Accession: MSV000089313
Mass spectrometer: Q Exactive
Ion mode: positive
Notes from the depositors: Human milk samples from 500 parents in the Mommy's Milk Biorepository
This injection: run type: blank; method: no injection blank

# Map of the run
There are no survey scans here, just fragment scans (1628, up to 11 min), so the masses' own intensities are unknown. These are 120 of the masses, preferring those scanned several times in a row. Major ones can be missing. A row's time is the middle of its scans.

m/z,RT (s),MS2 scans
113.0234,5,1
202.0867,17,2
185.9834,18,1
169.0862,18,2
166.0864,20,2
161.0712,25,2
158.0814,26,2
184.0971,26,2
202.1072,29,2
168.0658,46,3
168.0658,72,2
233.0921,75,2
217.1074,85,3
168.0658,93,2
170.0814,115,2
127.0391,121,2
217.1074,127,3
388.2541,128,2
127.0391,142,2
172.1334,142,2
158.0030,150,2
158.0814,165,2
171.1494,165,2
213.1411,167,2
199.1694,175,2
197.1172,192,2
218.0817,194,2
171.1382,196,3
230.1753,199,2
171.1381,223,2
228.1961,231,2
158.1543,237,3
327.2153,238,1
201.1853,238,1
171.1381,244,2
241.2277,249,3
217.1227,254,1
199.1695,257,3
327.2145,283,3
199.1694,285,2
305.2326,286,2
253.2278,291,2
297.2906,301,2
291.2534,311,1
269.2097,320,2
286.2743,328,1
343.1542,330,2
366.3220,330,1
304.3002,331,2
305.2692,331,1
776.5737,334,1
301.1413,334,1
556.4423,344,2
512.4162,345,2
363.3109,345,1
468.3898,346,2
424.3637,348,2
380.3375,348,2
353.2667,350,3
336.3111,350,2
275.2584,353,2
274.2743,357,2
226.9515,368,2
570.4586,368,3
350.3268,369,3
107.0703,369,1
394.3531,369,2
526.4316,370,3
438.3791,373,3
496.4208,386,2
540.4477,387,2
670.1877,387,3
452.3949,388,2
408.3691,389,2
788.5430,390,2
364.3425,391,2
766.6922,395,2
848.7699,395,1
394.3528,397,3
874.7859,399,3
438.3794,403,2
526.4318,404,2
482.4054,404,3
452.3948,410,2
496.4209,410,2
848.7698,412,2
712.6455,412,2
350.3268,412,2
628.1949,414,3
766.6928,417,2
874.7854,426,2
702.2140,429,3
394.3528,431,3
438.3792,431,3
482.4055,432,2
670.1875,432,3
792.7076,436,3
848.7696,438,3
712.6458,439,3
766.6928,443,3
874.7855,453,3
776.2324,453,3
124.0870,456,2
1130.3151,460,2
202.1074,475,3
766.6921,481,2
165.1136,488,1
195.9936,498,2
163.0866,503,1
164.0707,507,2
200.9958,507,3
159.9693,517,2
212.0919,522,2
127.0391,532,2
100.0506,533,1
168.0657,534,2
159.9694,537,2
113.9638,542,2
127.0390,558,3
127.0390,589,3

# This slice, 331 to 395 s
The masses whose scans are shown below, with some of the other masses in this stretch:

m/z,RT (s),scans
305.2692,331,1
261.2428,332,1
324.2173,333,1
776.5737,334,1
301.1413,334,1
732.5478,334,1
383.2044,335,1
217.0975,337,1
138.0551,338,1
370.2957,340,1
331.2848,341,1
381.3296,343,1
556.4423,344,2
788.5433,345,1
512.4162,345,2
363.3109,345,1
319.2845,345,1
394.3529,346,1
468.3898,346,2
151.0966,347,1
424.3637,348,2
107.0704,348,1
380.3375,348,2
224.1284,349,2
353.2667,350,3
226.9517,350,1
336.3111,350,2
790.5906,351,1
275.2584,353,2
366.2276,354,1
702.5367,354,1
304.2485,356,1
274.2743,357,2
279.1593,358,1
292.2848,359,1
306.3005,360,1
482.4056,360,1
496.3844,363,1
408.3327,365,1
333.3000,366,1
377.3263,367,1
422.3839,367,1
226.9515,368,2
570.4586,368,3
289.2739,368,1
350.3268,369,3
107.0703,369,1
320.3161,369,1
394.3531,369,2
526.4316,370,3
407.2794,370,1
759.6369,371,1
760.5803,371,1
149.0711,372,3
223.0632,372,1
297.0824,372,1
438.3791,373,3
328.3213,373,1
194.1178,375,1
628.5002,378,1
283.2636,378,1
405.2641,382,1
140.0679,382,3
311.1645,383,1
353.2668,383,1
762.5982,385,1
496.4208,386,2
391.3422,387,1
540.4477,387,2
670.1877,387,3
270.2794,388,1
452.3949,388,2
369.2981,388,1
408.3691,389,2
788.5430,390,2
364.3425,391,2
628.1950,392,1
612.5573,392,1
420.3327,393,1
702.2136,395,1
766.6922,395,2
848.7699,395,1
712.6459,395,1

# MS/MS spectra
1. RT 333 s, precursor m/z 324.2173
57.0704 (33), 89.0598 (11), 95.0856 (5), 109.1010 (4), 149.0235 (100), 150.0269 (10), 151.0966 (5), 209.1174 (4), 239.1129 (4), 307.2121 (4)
Likely formula C18H26O4 ([M+NH4]+, ion C18H30NO4+).
Fragment ions:
  57.0704 = C4H9+
  95.0856 = C7H11+
  149.0235 = C8H5O3+
  151.0966 = C6H15O4+

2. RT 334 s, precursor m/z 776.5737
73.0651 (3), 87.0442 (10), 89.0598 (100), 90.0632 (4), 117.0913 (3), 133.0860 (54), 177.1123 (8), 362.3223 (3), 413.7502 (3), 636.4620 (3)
Best ion formula, uncertain: C38H82NO14+. Likely class: Organooxygen compounds.
Candidates for C38H78O14 [M+NH4]+, with the chance of each:
  CCCCCCCCCCCCOCCOCCOCCOCCOCCOCCOCCOCCOCCOCCOCCOCCOCCO (42%)
  other (58%)
Fragment ions:
  87.0442 = C4H7O2+
  89.0598 = C4H9O2+
  133.0860 = C6H13O3+
  177.1123 = C8H17O4+

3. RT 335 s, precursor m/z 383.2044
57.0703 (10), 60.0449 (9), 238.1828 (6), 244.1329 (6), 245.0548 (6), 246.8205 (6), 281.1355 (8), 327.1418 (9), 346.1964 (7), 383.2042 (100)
[M+Na]+ of C18H32O7; best candidate, uncertain: Tributyl citrate, CCCCOC(=O)CC(O)(CC(=O)OCCCC)C(=O)OCCCC.

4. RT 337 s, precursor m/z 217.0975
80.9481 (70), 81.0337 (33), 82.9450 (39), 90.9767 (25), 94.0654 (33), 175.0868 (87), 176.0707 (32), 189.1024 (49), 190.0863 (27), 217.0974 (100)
Neutral losses: HCN to 190.0863, CO to 189.1024, C2H2O to 175.0868. Fragments with one fitting formula: 94.0654 C6H8N+, 81.0337 C5H5O+. No confident formula. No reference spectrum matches.

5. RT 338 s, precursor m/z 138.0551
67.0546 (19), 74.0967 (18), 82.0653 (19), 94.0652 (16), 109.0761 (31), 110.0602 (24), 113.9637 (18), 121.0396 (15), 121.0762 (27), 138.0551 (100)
Ion formula C7H8NO2+; adduct and structure open.

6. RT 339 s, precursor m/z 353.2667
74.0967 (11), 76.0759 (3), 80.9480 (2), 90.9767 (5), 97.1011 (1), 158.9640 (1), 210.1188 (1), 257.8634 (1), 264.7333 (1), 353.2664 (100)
Ion formula C19H38NaO4+; adduct and structure open. Another ion of the same compound would help confirm this.

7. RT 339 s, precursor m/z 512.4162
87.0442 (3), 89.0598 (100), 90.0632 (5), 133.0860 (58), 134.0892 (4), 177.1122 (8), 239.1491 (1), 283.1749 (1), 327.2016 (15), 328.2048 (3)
Likely formula C26H54O8 ([M+NH4]+, ion C26H58NO8+). Likely class: Organooxygen compounds.
Fragment ions:
  89.0598 = C4H9O2+
  133.0860 = C6H13O3+
  177.1122 = C8H17O4+
  327.2016 = C14H31O8+

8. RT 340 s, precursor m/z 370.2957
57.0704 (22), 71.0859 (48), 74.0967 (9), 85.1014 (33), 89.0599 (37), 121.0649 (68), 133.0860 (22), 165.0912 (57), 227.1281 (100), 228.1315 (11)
Ion formula C21H40NO4+; adduct and structure open. Likely class: Phenol ethers.
Fragment ions:
  57.0704 = C4H9+
  71.0859 = C5H11+
  85.1014 = C6H13+
  121.0649 = C8H9O+
  165.0912 = C10H13O2+
  227.1281 = C12H19O4+

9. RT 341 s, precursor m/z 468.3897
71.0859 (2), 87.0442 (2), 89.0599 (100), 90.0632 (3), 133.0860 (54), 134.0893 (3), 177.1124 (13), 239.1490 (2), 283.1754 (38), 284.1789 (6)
Likely formula C24H50O7 ([M+NH4]+, ion C24H54NO7+).
Candidates for C24H50O7 [M+NH4]+, with the chance of each:
  Hexaethylene glycol monododecyl ether, CCCCCCCCCCCCOCCOCCOCCOCCOCCOCCO (38%)
  CCCCCCCCCCC(C)OCCOCCOCCOCCOCCOCCO (in silico) (5%)
  other (57%)
Fragment ions:
  283.1754 = C12H27O7+

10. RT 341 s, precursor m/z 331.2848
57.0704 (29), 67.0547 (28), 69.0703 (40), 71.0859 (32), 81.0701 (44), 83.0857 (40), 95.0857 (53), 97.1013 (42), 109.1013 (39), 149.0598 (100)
Likely formula C19H38O4 ([M+H]+, ion C19H39O4+). Likely class: Fatty Acyls.
Candidates for C19H38O4 [M+H]+, with the chance of each:
  methyl 9,18-dihydroxyoctadecanoate, COC(=O)CCCCCCCC(O)CCCCCCCCCO (13%)
  methyl 10,18-dihydroxyoctadecanoate, COC(=O)CCCCCCCCC(O)CCCCCCCCO (13%)
  methyl 9,10-dihydroxyoctadecanoate, CCCCCCCCC(O)C(O)CCCCCCCC(=O)OC (4%)
  other (70%)
Fragment ions:
  57.0704 = C4H9+
  67.0547 = C5H7+
  69.0703 = C5H9+
  71.0859 = C5H11+
  81.0701 = C6H9+
  83.0857 = C6H11+
  95.0857 = C7H11+
  97.1013 = C7H13+
  109.1013 = C8H13+

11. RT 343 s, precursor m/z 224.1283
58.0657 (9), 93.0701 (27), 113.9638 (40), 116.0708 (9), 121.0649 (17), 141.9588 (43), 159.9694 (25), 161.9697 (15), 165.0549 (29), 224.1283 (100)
Best ion formula, uncertain: C12H18NO3+.

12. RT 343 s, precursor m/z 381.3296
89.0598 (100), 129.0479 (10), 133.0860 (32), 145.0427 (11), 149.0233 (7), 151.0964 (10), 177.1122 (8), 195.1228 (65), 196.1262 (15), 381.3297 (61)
Fragments with one fitting formula: 133.0860 C6H13O3+, 89.0598 C4H9O2+. No confident formula. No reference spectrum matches.

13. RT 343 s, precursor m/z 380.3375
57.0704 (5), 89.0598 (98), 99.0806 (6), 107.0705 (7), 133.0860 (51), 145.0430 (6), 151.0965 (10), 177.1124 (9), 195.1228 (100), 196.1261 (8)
[M+NH4]+ of C20H42O5; a weak lead is 3,6,9,12-Tetraoxatetracosan-1-ol, CCCCCCCCCCCCOCCOCCOCCOCCO or something close to it. Likely class: Organooxygen compounds.
Fragment ions:
  57.0704 = C4H9+
  99.0806 = C6H11O+
  107.0705 = C4H11O3+
  151.0965 = C6H15O4+
  195.1228 = C8H19O5+

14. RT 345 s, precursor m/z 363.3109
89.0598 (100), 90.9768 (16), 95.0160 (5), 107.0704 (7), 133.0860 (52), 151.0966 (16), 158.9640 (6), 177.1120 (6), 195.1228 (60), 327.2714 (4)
Elutes with scan 13, and the two masses fit one molecule, C20H42O5, as [M+NH4]+ there and [M+H]+ here. So this ion is probably C20H43O5+.
Fragment ions:
  107.0704 = C4H11O3+
  151.0966 = C6H15O4+
  195.1228 = C8H19O5+

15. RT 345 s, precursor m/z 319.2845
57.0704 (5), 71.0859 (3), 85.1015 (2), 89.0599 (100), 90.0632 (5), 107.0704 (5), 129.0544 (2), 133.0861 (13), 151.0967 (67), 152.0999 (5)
[M+H]+ of Triethylene Glycol Monododecyl Ether (C18H38O4); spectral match. CCCCCCCCCCCCOCCOCCOCCO Branching and double-bond position are not determined by this spectrum.
Fragment ions:
  57.0704 = C4H9+
  71.0859 = C5H11+
  85.1015 = C6H13+
  107.0704 = C4H11O3+
  151.0967 = C6H15O4+

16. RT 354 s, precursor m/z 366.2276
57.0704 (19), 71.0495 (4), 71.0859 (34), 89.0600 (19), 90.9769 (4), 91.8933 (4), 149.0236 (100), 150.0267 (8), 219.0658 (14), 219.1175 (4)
Likely formula C20H28O5 ([M+NH4]+, ion C20H32NO5+). Likely class: Benzene and substituted derivatives.
Fragment ions:
  57.0704 = C4H9+
  71.0859 = C5H11+
  149.0236 = C8H5O3+

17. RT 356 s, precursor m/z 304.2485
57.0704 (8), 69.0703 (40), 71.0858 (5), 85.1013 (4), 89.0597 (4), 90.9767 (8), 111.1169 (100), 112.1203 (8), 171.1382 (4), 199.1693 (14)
Likely 2,2,4-Trimethyl-1,3-pentadienol diisobutyrate, CC(C)C(=O)OCC(C)(C)C(OC(=O)C(C)C)C(C)C (C16H30O4, [M+NH4]+). Likely class: Carboxylic acids and derivatives.
Candidates for C16H30O4 [M+NH4]+, with the chance of each:
  2,2,4-Trimethyl-1,3-pentadienol diisobutyrate, CC(C)C(=O)OCC(C)(C)C(OC(=O)C(C)C)C(C)C (84%)
  (3-butanoyloxy-2,2,4-trimethylpentyl) butanoate, CCCC(=O)OCC(C)(C)C(OC(=O)CCC)C(C)C (4%)
  other (12%)
Fragment ions:
  57.0704 = C4H9+
  69.0703 = C5H9+
  71.0858 = C5H11+
  85.1013 = C6H13+
  111.1169 = C8H15+
  171.1382 = C10H19O2+
  199.1693 = C12H23O2+

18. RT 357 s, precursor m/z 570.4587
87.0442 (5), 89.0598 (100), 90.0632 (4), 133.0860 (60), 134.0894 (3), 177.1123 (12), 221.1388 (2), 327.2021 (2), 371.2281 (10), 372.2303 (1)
Likely formula C29H60O9 ([M+NH4]+, ion C29H64NO9+). Likely class: Organooxygen compounds.
Candidates for C29H60O9 [M+NH4]+, with the chance of each:
  CCCCCCCCCCCC(C)OCCOCCOCCOCCOCCOCCOCCOCCO (26%)
  CCCCCCCCCCCCCOCCOCCOCCOCCOCCOCCOCCOCCO (14%)
  CCCCCCCCCCC(CC)OCCOCCOCCOCCOCCOCCOCCOCCO (in silico) (4%)
  CCCCCCC(CCCCCC)OCCOCCOCCOCCOCCOCCOCCOCCO (in silico) (3%)
  other (53%)
Fragment ions:
  87.0442 = C4H7O2+
  89.0598 = C4H9O2+
  133.0860 = C6H13O3+
  177.1123 = C8H17O4+
  371.2281 = C16H35O9+

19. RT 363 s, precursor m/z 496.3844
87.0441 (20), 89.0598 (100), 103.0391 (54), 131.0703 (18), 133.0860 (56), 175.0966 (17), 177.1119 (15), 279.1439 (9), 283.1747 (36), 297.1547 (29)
Likely formula C25H50O8 ([M+NH4]+, ion C25H54NO8+). Likely class: Carboxylic acids and derivatives.
Candidates for C25H50O8 [M+NH4]+, with the chance of each:
  CCCCCCCCCCCCCOCCOCCOCCOCCOCCOCC(=O)O (7%)
  CCCCCCCCCCCCCOC(=O)COCCOCCOCCOCCOCCO (in silico) (3%)
  other (90%)
Fragment ions:
  87.0441 = C4H7O2+
  89.0598 = C4H9O2+
  103.0391 = C4H7O3+
  131.0703 = C6H11O3+
  133.0860 = C6H13O3+
  175.0966 = C8H15O4+
  177.1119 = C8H17O4+
  283.1747 = C12H27O7+
  297.1547 = C12H25O8+

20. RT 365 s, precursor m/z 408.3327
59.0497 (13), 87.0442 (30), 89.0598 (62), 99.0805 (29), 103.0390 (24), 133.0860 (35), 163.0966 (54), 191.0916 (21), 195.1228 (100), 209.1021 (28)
Likely formula C21H42O6 ([M+NH4]+, ion C21H46NO6+).
Fragment ions:
  59.0497 = C3H7O+
  87.0442 = C4H7O2+
  99.0805 = C6H11O+
  103.0390 = C4H7O3+
  163.0966 = C7H15O4+
  191.0916 = C8H15O5+
  195.1228 = C8H19O5+
  209.1021 = C8H17O6+

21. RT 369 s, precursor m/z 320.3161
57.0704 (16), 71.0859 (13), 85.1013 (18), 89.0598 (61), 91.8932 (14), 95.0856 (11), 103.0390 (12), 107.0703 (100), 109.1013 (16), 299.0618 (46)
Fragments with one fitting formula: 109.1013 C8H13+, 107.0703 C4H11O3+, 103.0390 C4H7O3+, 95.0856 C7H11+, 89.0598 C4H9O2+, 85.1013 C6H13+, 71.0859 C5H11+, 57.0704 C4H9+. No confident formula. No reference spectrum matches.

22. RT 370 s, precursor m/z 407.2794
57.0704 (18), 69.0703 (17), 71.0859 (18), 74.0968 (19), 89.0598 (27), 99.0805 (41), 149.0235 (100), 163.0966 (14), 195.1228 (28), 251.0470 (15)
Likely formula C24H38O5 ([M+H]+, ion C24H39O5+).
Fragment ions:
  57.0704 = C4H9+
  69.0703 = C5H9+
  71.0859 = C5H11+
  99.0805 = C6H11O+
  149.0235 = C8H5O3+
  163.0966 = C7H15O4+
  195.1228 = C8H19O5+

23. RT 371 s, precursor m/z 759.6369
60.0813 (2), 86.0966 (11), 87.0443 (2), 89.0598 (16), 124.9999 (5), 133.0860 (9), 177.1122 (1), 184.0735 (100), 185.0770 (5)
Fragments are those of a sphingomyelin. Mass fits SM 38:1;O2, C43H87N2O6P, as [M+H]+.
Fragment ions:
  86.0966 = C5H12N+
  124.9999 = C2H6O4P+
  184.0735 = C5H15NO4P+

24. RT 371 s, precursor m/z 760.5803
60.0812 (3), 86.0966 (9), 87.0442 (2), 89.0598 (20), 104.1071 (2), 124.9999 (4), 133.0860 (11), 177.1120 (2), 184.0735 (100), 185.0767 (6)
Fragments with one fitting formula: 133.0860 C6H13O3+, 89.0598 C4H9O2+, 86.0966 C5H12N+. No confident formula. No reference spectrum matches.

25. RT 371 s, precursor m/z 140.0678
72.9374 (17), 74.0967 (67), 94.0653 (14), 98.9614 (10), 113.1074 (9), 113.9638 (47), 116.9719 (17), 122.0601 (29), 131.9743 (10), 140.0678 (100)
No confident formula. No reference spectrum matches.

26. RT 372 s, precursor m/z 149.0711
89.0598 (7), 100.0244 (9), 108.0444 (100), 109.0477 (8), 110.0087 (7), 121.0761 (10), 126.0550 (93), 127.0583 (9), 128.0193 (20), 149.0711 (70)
Ion formula C8H9N2O+; adduct and structure open.

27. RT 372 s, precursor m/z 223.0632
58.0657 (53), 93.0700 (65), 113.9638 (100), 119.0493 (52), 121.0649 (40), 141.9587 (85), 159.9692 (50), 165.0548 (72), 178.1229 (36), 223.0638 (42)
Fragments with one fitting formula: 121.0649 C8H9O+, 93.0700 C7H9+, 58.0657 C3H8N+. No confident formula. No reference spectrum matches.

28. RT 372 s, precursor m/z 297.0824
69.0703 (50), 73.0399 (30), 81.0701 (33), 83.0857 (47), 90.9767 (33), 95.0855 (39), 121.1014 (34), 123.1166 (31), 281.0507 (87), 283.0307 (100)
Fragments with one fitting formula: 95.0855 C7H11+, 83.0857 C6H11+, 81.0701 C6H9+, 73.0399 C2H5N2O+, 69.0703 C5H9+. No confident formula. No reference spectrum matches.

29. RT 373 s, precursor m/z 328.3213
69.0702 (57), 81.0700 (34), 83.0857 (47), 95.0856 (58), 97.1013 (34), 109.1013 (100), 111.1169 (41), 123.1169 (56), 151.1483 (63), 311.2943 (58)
Likely formula C20H38O2 ([M+NH4]+, ion C20H42NO2+).
Fragment ions:
  69.0702 = C5H9+
  81.0700 = C6H9+
  83.0857 = C6H11+
  95.0856 = C7H11+
  97.1013 = C7H13+
  109.1013 = C8H13+
  111.1169 = C8H15+
  123.1169 = C9H15+
  151.1483 = C11H19+
  311.2943 = C20H39O2+

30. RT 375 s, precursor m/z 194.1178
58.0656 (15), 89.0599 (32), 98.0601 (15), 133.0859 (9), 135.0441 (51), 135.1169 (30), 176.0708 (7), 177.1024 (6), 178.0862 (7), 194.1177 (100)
Likely formula C11H15NO2 ([M+H]+, ion C11H16NO2+).
Fragment ions:
  58.0656 = C3H8N+
  98.0601 = C5H8NO+
  135.0441 = C8H7O2+
  135.1169 = C10H15+
  178.0862 = C10H12NO2+
  194.1177 = precursor

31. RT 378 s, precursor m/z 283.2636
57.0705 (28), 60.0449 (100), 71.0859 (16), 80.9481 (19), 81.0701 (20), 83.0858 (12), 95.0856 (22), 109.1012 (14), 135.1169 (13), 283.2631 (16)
Ion formula C18H35O2+; adduct and structure open.
Fragment ions:
  57.0705 = C4H9+
  71.0859 = C5H11+
  81.0701 = C6H9+
  83.0858 = C6H11+
  95.0856 = C7H11+
  109.1012 = C8H13+
  135.1169 = C10H15+
  283.2631 = precursor

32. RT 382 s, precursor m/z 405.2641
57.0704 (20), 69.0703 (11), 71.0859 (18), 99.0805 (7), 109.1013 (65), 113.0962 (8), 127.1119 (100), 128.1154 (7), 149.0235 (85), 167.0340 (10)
Likely formula C24H36O5 ([M+H]+, ion C24H37O5+). Likely class: Benzene and substituted derivatives.
Fragment ions:
  57.0704 = C4H9+
  69.0703 = C5H9+
  71.0859 = C5H11+
  99.0805 = C6H11O+
  109.1013 = C8H13+
  113.0962 = C7H13O+
  127.1119 = C8H15O+
  149.0235 = C8H5O3+
  167.0340 = C8H7O4+

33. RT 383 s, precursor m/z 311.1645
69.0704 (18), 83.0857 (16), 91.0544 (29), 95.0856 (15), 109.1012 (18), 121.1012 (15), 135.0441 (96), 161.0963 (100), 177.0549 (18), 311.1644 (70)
Likely Avobenzone, COc1ccc(C(=O)CC(=O)c2ccc(C(C)(C)C)cc2)cc1 (C20H22O3, [M+H]+). Likely class: Linear 1,3-diarylpropanoids.
Candidates for C20H22O3 [M+H]+, with the chance of each:
  Avobenzone, COc1ccc(C(=O)CC(=O)c2ccc(C(C)(C)C)cc2)cc1 (78%)
  1-(4-butylphenyl)-3-(4-methoxyphenyl)propane-1,3-dione, CCCCc1ccc(C(=O)CC(=O)c2ccc(OC)cc2)cc1 (6%)
  COc1ccc(C(=O)CC(=O)c2ccc(CC(C)C)cc2)cc1 (5%)
  other (11%)
Fragment ions:
  69.0704 = C5H9+
  83.0857 = C6H11+
  91.0544 = C7H7+
  95.0856 = C7H11+
  109.1012 = C8H13+
  121.1012 = C9H13+
  135.0441 = C8H7O2+ methylenedioxybenzyl or methoxybenzoyl
  161.0963 = C11H13O+ from *C(=O)c1ccc(C(C)(C)C)cc1
  177.0549 = C10H9O3+ from *C(=O)CC(=O)c1ccc(OC)cc1
  311.1644 = precursor

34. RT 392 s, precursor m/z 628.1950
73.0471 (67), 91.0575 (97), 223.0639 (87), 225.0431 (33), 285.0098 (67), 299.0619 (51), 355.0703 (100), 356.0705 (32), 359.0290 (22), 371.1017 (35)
Reads as siloxane background ion.

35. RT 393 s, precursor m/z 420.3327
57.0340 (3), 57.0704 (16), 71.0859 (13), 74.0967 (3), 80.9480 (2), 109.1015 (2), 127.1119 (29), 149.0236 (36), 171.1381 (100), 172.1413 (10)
Likely formula C22H42O6 ([M+NH4]+, ion C22H46NO6+).
Candidates for C22H42O6 [M+NH4]+, with the chance of each:
  2-[2-(2-octanoyloxyethoxy)ethoxy]ethyl octanoate, CCCCCCCC(=O)OCCOCCOCCOC(=O)CCCCCCC (19%)
  Triethylene glycol bis(2-ethylhexanoate), CCCCC(CC)C(=O)OCCOCCOCCOC(=O)C(CC)CCCC (4%)
  other (77%)
Fragment ions:
  57.0704 = C4H9+
  71.0859 = C5H11+
  127.1119 = C8H15O+
  171.1381 = C10H19O2+

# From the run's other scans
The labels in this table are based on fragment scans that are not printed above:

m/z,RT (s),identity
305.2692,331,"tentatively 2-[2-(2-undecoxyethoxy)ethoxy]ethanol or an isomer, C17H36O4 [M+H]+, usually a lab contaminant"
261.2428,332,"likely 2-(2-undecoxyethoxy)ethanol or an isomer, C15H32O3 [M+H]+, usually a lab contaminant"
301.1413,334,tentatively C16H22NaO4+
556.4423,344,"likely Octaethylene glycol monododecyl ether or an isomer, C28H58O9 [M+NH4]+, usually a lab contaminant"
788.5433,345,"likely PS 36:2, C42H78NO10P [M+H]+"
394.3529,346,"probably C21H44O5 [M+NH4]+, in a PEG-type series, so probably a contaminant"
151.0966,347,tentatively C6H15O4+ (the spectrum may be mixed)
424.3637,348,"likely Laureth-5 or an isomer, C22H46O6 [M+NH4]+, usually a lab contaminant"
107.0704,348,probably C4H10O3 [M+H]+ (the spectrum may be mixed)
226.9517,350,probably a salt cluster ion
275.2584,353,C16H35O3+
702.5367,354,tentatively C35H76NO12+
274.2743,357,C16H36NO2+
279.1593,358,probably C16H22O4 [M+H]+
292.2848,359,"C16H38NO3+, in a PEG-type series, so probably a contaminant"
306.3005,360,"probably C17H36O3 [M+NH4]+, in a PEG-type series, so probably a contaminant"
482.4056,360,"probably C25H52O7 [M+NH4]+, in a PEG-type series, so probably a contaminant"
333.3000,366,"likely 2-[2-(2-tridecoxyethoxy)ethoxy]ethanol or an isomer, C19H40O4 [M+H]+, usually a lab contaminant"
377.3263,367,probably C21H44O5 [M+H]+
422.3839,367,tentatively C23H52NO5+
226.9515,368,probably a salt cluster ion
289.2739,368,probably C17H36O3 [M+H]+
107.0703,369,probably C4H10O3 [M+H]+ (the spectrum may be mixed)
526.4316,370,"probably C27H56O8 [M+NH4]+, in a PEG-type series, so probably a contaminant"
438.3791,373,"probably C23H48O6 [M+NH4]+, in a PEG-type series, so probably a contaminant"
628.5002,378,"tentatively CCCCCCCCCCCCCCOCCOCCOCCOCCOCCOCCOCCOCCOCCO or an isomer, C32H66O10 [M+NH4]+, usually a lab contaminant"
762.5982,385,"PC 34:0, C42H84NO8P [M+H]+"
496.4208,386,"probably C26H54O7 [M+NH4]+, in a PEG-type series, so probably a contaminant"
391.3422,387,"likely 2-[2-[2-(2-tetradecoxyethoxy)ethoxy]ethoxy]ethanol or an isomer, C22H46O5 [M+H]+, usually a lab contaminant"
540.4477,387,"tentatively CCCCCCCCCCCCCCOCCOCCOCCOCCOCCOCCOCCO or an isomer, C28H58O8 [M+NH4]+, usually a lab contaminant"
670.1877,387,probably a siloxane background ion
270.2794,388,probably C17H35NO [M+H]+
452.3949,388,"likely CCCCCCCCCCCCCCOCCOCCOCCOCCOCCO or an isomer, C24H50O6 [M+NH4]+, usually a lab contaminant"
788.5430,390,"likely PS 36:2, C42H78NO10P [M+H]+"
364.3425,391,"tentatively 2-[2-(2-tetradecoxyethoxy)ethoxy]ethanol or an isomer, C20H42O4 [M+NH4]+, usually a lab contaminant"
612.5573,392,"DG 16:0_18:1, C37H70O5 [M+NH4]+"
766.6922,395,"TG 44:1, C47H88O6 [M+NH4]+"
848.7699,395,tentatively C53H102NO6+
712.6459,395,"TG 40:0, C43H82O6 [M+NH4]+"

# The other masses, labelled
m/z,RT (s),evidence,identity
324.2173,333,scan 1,probably C18H26O4 [M+NH4]+
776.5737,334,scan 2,tentatively C38H82NO14+
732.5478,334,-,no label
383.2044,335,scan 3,"tentatively Tributyl citrate, C18H32O7 [M+Na]+, usually a lab contaminant"
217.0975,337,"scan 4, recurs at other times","no label (perhaps background, or a peak's tail)"
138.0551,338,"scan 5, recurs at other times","probably C7H8NO2+ (perhaps background, or a peak's tail)"
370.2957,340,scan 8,C21H40NO4+
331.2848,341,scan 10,probably C19H38O4 [M+H]+
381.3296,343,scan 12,no label
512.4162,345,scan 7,"probably C26H54O8 [M+NH4]+, in a PEG-type series, so probably a contaminant"
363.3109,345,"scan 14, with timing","probably [M+H]+ of the molecule that gives 380.3375 (tentatively 3,6,9,12-Tetraoxatetracosan-1-ol or an isomer), usually a lab contaminant"
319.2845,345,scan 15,"putatively Triethylene Glycol Monododecyl Ether or an isomer, C18H38O4 [M+H]+, usually a lab contaminant"
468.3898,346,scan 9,"probably C24H50O7 [M+NH4]+, in a PEG-type series, so probably a contaminant"
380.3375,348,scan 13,"tentatively 3,6,9,12-Tetraoxatetracosan-1-ol or an isomer, C20H42O5 [M+NH4]+, usually a lab contaminant"
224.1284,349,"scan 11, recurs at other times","tentatively C12H18NO3+ (perhaps background, or a peak's tail)"
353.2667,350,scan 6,probably C19H38NaO4+
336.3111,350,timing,"probably [M+NH4]+ of the molecule that gives 319.2845 (putatively Triethylene Glycol Monododecyl Ether or an isomer), usually a lab contaminant"
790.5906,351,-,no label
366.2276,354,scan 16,probably C20H28O5 [M+NH4]+
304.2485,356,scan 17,"likely 2,2,4-Trimethyl-1,3-pentadienol diisobutyrate, C16H30O4 [M+NH4]+, usually a lab contaminant"
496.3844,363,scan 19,probably C25H50O8 [M+NH4]+
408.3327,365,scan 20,probably C21H42O6 [M+NH4]+
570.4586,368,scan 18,"probably C29H60O9 [M+NH4]+, in a PEG-type series, so probably a contaminant"
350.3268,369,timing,"probably [M+NH4]+ of the molecule that gives 333.3000 (likely 2-[2-(2-tridecoxyethoxy)ethoxy]ethanol or an isomer), usually a lab contaminant"
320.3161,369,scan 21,no label
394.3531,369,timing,probably [M+NH4]+ of the molecule that gives 377.3263 (C21H44O5)
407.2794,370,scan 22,probably C24H38O5 [M+H]+
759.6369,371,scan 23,"SM 38:1;O2, C43H87N2O6P [M+H]+"
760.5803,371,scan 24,no label
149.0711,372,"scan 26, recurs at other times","probably C8H9N2O+ (perhaps background, or a peak's tail)"
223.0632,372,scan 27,no label
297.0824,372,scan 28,no label
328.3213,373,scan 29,probably C20H38O2 [M+NH4]+
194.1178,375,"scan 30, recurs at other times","probably C11H15NO2 [M+H]+ (perhaps background, or a peak's tail)"
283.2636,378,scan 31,C18H35O2+
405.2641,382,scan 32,probably C24H36O5 [M+H]+
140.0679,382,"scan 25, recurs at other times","no label (perhaps background, or a peak's tail)"
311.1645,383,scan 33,"likely Avobenzone, C20H22O3 [M+H]+"
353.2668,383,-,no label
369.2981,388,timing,"probably [M+Na]+ of the molecule that gives 364.3425 (tentatively 2-[2-(2-tetradecoxyethoxy)ethoxy]ethanol or an isomer), usually a lab contaminant"
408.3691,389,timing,"probably [M+NH4]+ of the molecule that gives 391.3422 (C22H46O5), usually a lab contaminant"
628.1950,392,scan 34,probably a siloxane background ion
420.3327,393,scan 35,probably C22H42O6 [M+NH4]+
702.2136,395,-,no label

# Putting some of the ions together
- At 345 s, 2 masses probably come from one molecule, putatively Triethylene Glycol Monododecyl Ether or an isomer (C18H38O4), usually a lab contaminant: 319.2845 [M+H]+ and 336.3111 [M+NH4]+.
- At 348 s, 2 masses probably come from one molecule, tentatively 3,6,9,12-Tetraoxatetracosan-1-ol or an isomer (C20H42O5), usually a lab contaminant: 380.3375 [M+NH4]+ and 363.3109 [M+H]+.
- At 366 s, 2 masses probably come from one molecule, likely 2-[2-(2-tridecoxyethoxy)ethoxy]ethanol or an isomer (C19H40O4), usually a lab contaminant: 333.3000 [M+H]+ and 350.3268 [M+NH4]+.
- At 367 s, 2 masses probably come from one molecule, C21H44O5: 377.3263 [M+H]+ and 394.3531 [M+NH4]+.
- At 387 s, 2 masses probably come from one molecule, likely 2-[2-[2-(2-tetradecoxyethoxy)ethoxy]ethoxy]ethanol or an isomer (C22H46O5), usually a lab contaminant: 391.3422 [M+H]+ and 408.3691 [M+NH4]+.
- At 391 s, 2 masses probably come from one molecule, tentatively 2-[2-(2-tetradecoxyethoxy)ethoxy]ethanol or an isomer (C20H42O4), usually a lab contaminant: 364.3425 [M+NH4]+ and 369.2981 [M+Na]+.